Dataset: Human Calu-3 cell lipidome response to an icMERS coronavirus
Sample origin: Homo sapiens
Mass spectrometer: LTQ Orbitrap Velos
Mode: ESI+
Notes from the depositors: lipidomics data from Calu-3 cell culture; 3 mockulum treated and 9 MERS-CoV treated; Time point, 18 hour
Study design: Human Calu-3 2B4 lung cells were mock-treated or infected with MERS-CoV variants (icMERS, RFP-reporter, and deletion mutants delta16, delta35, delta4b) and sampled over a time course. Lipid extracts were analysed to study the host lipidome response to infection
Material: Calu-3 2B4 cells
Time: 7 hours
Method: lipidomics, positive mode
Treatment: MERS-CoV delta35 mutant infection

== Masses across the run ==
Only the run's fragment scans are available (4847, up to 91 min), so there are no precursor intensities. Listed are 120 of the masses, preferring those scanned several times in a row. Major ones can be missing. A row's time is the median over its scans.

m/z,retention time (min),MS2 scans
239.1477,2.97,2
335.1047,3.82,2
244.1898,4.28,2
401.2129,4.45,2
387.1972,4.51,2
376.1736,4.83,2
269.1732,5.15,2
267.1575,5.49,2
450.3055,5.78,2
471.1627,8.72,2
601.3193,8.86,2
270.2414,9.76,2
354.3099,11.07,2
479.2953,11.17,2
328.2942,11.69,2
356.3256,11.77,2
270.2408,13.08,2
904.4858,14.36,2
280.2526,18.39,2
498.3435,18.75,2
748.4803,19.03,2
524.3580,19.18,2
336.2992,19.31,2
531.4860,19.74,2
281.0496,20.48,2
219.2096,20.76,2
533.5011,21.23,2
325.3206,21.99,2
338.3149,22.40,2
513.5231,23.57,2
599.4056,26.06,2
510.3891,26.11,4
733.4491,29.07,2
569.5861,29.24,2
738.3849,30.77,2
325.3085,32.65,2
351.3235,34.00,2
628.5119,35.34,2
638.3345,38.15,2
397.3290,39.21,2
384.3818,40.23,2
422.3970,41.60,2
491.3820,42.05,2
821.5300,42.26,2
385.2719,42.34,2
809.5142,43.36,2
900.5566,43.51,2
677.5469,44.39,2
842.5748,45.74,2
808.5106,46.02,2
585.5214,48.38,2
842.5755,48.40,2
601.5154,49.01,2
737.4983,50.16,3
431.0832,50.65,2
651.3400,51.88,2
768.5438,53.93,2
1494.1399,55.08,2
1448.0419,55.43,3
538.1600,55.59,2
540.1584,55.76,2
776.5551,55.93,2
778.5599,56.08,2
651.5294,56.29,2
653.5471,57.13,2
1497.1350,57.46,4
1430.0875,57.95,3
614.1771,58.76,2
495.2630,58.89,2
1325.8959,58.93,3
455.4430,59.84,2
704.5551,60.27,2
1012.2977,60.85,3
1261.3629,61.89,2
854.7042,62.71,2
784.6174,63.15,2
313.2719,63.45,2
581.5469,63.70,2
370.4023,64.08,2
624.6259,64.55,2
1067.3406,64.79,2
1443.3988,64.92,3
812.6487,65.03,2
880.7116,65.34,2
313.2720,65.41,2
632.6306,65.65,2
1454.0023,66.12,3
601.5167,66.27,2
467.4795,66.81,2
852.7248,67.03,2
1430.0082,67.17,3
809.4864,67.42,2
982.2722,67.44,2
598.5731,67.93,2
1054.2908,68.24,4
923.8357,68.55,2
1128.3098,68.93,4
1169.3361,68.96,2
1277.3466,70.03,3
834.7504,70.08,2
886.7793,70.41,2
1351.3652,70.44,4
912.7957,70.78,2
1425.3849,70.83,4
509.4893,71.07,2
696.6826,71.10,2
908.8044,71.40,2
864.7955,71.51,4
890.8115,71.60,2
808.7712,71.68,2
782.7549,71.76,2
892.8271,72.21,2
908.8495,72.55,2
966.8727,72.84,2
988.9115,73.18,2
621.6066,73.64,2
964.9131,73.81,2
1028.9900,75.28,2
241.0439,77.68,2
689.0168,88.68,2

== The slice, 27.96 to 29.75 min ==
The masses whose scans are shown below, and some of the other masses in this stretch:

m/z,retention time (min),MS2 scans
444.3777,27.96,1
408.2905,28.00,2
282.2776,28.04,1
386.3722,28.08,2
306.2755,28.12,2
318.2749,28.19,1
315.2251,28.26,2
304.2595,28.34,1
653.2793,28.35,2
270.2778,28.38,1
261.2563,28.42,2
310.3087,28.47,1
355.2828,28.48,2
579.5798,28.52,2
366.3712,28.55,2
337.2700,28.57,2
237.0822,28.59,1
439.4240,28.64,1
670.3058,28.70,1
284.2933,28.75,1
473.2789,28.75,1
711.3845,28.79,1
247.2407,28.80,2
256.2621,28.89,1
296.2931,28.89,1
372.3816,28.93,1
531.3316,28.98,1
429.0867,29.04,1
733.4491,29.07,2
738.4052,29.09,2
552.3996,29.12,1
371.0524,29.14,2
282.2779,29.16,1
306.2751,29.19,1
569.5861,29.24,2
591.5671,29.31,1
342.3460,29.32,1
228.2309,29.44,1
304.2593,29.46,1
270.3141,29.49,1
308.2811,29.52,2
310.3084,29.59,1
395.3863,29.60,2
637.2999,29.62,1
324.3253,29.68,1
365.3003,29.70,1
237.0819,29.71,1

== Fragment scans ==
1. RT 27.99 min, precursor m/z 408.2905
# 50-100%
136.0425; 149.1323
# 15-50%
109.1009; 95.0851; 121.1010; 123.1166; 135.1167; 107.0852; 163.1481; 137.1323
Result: Best ion formula, uncertain: C24H42NO2S+. (p = 0.74).
Structure candidates for C24H41NO2S [M+H]+, most likely first:
0.48 COC(=O)C(CS)NCC=C(C)CCC=C(C)CCC=C(C)CCC=C(C)C
0.05 COC(=O)C(N)CSCC=C(C)CCC=C(C)CCC=C(C)CCC=C(C)C
0.04 COC(=O)C(N)CSC(C=C(C)CCC=C(C)C)CC=C(C)CCC=C(C)C
0.43 none of these
Fragment ions:
m/z 95.0851 C7H11+
m/z 107.0852 C8H11+
m/z 109.1009 C8H13+
m/z 121.1010 C9H13+
m/z 123.1166 C9H15+
m/z 135.1167 C10H15+
m/z 136.0425 C4H10NO2S+
m/z 137.1323 C10H17+
m/z 149.1323 C11H17+
m/z 163.1481 C12H19+

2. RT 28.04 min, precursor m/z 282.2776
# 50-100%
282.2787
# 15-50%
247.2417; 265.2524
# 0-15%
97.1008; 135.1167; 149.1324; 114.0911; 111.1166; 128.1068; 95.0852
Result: Tentatively the lipid FA 18:1 amide (C18H35NO, [M+H]+). (p = 0.61).
Fragment ions:
m/z 95.0852 C7H11+
m/z 97.1008 C7H13+
m/z 111.1166 C8H15+
m/z 114.0911 C6H12NO+
m/z 128.1068 C7H14NO+
m/z 135.1167 C10H15+
m/z 149.1324 C11H17+
m/z 247.2417 C18H31+
m/z 265.2524 C18H33O+
m/z 282.2787 C18H36NO+ (precursor)

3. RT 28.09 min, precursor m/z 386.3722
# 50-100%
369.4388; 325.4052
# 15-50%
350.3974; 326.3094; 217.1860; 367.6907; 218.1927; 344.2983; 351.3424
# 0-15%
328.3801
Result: The ion is C22H48N3O2+. This scan alone may not settle the call.

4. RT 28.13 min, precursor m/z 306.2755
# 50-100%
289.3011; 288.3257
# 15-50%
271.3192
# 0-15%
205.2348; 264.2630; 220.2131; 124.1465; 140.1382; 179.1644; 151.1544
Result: Best ion formula, uncertain: C18H37NNaO+. Another ion of the same compound would help confirm this. Some main peaks are unassigned, so the spectrum may be mixed.

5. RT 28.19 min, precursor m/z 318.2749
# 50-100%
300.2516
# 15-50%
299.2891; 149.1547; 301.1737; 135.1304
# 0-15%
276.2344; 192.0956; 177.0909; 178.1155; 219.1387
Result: Best ion formula, uncertain: C19H37NNaO+. Another ion of the same compound would help confirm this. Some main peaks are unassigned, so the spectrum may be mixed.

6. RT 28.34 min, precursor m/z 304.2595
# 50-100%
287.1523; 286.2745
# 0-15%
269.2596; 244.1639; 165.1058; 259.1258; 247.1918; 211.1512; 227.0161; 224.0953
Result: Best ion formula, uncertain: C18H35NNaO+. Another ion of the same compound would help confirm this. Some main peaks are unassigned, so the spectrum may be mixed.

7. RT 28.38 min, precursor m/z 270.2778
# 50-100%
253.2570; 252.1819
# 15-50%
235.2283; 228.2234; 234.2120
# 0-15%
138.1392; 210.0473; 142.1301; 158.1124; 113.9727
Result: Best ion formula, uncertain: C17H36NO+. Some main peaks are unassigned, so the spectrum may be mixed.

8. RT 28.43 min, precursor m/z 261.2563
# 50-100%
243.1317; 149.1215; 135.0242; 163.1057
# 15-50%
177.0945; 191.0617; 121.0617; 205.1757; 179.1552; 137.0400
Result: The ion is C19H33+. This scan alone may not settle the call. Some main peaks are unassigned, so the spectrum may be mixed.

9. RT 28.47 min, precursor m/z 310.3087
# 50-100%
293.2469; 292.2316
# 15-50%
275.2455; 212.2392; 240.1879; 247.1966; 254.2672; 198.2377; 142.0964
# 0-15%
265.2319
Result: Best ion formula, uncertain: C20H40NO+. Some main peaks are unassigned, so the spectrum may be mixed.

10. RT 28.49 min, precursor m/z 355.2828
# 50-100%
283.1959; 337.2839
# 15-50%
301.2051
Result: The ion is C21H39O4+. This scan alone may not settle the call. Some main peaks are unassigned, so the spectrum may be mixed.

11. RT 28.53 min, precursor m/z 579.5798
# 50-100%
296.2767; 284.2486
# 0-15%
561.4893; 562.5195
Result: Best ion formula, uncertain: C37H75N2O2+. This scan alone may not settle the call. Some main peaks are unassigned, so the spectrum may be mixed.

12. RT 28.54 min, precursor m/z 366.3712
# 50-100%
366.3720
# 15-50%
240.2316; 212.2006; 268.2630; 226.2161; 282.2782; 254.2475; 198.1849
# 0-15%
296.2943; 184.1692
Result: C24H48NO+; most likely C24H47NO as [M+H]+. No structure assigned. (p = 0.98). Class: Fatty Acyls.
Fragment ions:
m/z 184.1692 C11H22NO+
m/z 198.1849 C12H24NO+
m/z 212.2006 C13H26NO+
m/z 226.2161 C14H28NO+
m/z 240.2316 C15H30NO+
m/z 254.2475 C16H32NO+
m/z 268.2630 C17H34NO+
m/z 282.2782 C18H36NO+
m/z 296.2943 C19H38NO+
m/z 366.3720 C24H48NO+ (precursor)

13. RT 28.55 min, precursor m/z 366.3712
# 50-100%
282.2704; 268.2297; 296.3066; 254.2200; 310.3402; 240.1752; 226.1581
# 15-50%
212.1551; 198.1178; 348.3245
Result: Best ion formula, uncertain: C24H48NO+. This scan alone may not settle the call. Some main peaks are unassigned, so the spectrum may be mixed.

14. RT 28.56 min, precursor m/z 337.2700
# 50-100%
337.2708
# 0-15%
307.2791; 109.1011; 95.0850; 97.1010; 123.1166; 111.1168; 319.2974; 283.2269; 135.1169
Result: Best ion formula, uncertain: C19H38NaO3+. Another ion of the same compound would help confirm this. (p = 0.53).
Fragment ions:
m/z 95.0850 C7H11+
m/z 97.1010 C7H13+
m/z 109.1011 C8H13+
m/z 111.1168 C8H15+
m/z 123.1166 C9H15+
m/z 135.1169 C10H15+
m/z 337.2708 C19H38NaO3+ (precursor)

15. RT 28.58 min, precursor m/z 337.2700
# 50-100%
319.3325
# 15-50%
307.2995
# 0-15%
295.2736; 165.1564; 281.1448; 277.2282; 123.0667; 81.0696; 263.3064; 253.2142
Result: Best ion formula, uncertain: C19H38NaO3+. Another ion of the same compound would help confirm this. Some main peaks are unassigned, so the spectrum may be mixed.

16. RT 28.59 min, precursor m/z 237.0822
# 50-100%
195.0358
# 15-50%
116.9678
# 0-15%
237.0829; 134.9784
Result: Likely inorganic or metal-containing ion. (p = 0.93)

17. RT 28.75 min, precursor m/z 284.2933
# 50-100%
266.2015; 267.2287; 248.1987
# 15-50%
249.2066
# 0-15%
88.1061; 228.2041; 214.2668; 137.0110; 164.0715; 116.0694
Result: Best ion formula, uncertain: C18H38NO+. Some main peaks are unassigned, so the spectrum may be mixed.

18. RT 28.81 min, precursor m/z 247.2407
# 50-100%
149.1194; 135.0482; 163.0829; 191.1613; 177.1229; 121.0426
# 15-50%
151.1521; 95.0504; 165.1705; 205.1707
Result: The ion is C18H31+. This scan alone may not settle the call. Some main peaks are unassigned, so the spectrum may be mixed.

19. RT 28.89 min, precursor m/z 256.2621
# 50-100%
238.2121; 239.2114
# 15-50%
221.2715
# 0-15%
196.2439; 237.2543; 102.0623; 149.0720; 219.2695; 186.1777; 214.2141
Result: Best ion formula, uncertain: C16H34NO+. This scan alone may not settle the call. Some main peaks are unassigned, so the spectrum may be mixed.

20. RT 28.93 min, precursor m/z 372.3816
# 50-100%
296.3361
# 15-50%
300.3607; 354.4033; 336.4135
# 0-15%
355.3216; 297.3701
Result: Best ion formula, uncertain: C23H50NO2+. This scan alone may not settle the call.

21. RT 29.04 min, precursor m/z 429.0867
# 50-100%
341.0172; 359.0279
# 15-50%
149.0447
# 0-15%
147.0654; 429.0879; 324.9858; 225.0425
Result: Likely siloxane background ion. (p = 0.95)

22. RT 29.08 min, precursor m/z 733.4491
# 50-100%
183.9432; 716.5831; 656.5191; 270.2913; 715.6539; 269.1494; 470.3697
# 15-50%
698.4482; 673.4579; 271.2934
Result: Best ion formula, uncertain: C41H65O11+. This scan alone may not settle the call. Some main peaks are unassigned, so the spectrum may be mixed.

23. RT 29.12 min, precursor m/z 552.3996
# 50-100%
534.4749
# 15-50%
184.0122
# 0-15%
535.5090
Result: Best ion formula, uncertain: C28H59NO7P+. Some main peaks are unassigned, so the spectrum may be mixed.

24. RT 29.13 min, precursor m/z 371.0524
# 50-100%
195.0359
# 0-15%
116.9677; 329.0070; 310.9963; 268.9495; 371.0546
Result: Likely metal adduct ion. (p = 0.78)

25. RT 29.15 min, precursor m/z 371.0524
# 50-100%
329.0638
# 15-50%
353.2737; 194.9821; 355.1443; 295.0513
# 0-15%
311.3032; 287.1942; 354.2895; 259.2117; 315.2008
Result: Likely metal adduct ion. This scan alone may not settle the call. (p = 0.76)

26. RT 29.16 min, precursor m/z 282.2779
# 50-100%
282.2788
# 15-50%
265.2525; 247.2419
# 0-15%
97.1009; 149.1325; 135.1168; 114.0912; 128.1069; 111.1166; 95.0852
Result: Tentatively the lipid FA 18:1 amide (C18H35NO, [M+H]+). (p = 0.55).
Fragment ions:
m/z 95.0852 C7H11+
m/z 97.1009 C7H13+
m/z 111.1166 C8H15+
m/z 114.0912 C6H12NO+
m/z 128.1069 C7H14NO+
m/z 135.1168 C10H15+
m/z 149.1325 C11H17+
m/z 247.2419 C18H31+
m/z 265.2525 C18H33O+
m/z 282.2788 C18H36NO+ (precursor)

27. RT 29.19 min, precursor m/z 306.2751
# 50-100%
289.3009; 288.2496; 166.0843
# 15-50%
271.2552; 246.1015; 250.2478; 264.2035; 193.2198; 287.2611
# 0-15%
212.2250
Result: Best ion formula, uncertain: C18H37NNaO+. Another ion of the same compound would help confirm this. Some main peaks are unassigned, so the spectrum may be mixed.

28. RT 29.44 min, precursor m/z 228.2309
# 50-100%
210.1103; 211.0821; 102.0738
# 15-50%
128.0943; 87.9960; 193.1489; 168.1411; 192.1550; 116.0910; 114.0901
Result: Best ion formula, uncertain: C14H30NO+. Some main peaks are unassigned, so the spectrum may be mixed.

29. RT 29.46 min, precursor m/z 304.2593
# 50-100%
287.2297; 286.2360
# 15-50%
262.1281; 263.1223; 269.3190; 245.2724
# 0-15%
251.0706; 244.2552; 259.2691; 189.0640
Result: The ion is C18H35NNaO+. Another ion of the same compound would help confirm this. Some main peaks are unassigned, so the spectrum may be mixed.

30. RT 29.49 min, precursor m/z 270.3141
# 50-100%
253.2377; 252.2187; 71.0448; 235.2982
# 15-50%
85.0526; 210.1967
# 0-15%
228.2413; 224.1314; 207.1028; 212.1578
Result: Best ion formula, uncertain: C18H40N+. Some main peaks are unassigned, so the spectrum may be mixed.

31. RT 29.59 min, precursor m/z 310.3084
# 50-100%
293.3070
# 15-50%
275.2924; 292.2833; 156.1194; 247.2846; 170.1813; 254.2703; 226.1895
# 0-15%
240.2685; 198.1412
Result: Best ion formula, uncertain: C20H40NO+.

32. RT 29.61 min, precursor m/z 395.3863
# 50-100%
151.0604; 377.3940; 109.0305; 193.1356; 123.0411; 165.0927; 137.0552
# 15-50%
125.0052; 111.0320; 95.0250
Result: The ion is C26H51O2+. This scan alone may not settle the call. Some main peaks are unassigned, so the spectrum may be mixed.

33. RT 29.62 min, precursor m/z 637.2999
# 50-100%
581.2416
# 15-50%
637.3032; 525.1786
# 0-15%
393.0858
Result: Precursor loses C4H8 to 581.2416. Tentative formulas, best first: C27H50NaO15+ 0.61. Top candidate: [M+Na]+ of C27H50O15. Under C27H50NaO15+: fragments: 581.2416 C23H42NaO15+, 525.1786 C19H34NaO15+, 393.0858 C11H21O15+. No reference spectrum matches.

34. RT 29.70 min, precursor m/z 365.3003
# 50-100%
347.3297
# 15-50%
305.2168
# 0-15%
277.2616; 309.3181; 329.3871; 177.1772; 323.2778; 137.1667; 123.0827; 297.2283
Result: Best ion formula, uncertain: C21H42NaO3+. Another ion of the same compound would help confirm this.

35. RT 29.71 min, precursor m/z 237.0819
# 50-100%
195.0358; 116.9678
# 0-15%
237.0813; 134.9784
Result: Likely inorganic or metal-containing ion. (p = 0.93)

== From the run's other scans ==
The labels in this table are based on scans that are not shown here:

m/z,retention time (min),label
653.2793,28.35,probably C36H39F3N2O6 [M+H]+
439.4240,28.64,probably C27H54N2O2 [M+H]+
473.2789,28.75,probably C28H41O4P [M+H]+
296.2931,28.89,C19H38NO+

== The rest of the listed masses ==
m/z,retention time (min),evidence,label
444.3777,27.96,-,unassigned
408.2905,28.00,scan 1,tentatively C24H42NO2S+
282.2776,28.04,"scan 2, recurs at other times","tentatively FA 18:1 amide, C18H35NO [M+H]+, usually a lab contaminant (perhaps background, or a peak's tail)"
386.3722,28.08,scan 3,probably C22H48N3O2+
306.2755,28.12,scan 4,tentatively C18H37NNaO+ (the spectrum may be mixed)
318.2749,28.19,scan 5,tentatively C19H37NNaO+ (the spectrum may be mixed)
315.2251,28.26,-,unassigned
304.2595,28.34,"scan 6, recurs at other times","tentatively C18H35NNaO+ (the spectrum may be mixed) (perhaps background, or a peak's tail)"
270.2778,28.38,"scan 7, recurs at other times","tentatively C17H36NO+ (the spectrum may be mixed) (perhaps background, or a peak's tail)"
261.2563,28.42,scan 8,probably C19H33+ (the spectrum may be mixed)
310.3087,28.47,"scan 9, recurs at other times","tentatively C20H40NO+ (the spectrum may be mixed) (perhaps background, or a peak's tail)"
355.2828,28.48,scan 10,probably C21H39O4+ (the spectrum may be mixed)
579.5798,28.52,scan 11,tentatively C37H75N2O2+ (the spectrum may be mixed)
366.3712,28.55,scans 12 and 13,probably C24H47NO [M+H]+
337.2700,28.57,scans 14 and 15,tentatively C19H38NaO3+
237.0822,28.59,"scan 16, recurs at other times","probably an inorganic or metal-containing ion (perhaps background, or a peak's tail)"
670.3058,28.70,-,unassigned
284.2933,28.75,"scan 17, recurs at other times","tentatively C18H38NO+ (the spectrum may be mixed) (perhaps background, or a peak's tail)"
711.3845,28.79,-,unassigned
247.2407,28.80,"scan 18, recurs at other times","probably C18H31+ (the spectrum may be mixed) (perhaps background, or a peak's tail)"
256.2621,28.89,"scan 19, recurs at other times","tentatively C16H34NO+ (the spectrum may be mixed) (perhaps background, or a peak's tail)"
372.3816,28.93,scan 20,tentatively C23H50NO2+
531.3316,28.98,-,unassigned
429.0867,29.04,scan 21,probably a siloxane background ion
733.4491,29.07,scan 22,tentatively C41H65O11+ (the spectrum may be mixed)
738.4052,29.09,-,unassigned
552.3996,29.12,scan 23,tentatively C28H59NO7P+ (the spectrum may be mixed)
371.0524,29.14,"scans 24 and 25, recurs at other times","probably a metal adduct ion (perhaps background, or a peak's tail)"
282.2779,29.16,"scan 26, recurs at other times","tentatively FA 18:1 amide, C18H35NO [M+H]+, usually a lab contaminant (perhaps background, or a peak's tail)"
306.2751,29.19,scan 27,tentatively C18H37NNaO+ (the spectrum may be mixed)
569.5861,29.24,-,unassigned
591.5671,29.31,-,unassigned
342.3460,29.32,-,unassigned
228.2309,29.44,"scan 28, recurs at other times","tentatively C14H30NO+ (the spectrum may be mixed) (perhaps background, or a peak's tail)"
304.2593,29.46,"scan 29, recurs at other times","probably C18H35NNaO+ (the spectrum may be mixed) (perhaps background, or a peak's tail)"
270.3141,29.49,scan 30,tentatively C18H40N+ (the spectrum may be mixed)
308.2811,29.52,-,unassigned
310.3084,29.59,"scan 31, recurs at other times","tentatively C20H40NO+ (perhaps background, or a peak's tail)"
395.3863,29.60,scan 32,probably C26H51O2+ (the spectrum may be mixed)
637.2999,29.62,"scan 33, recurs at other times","unassigned (perhaps background, or a peak's tail)"
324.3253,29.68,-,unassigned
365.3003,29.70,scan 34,tentatively C21H42NaO3+
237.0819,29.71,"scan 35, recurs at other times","probably an inorganic or metal-containing ion (perhaps background, or a peak's tail)"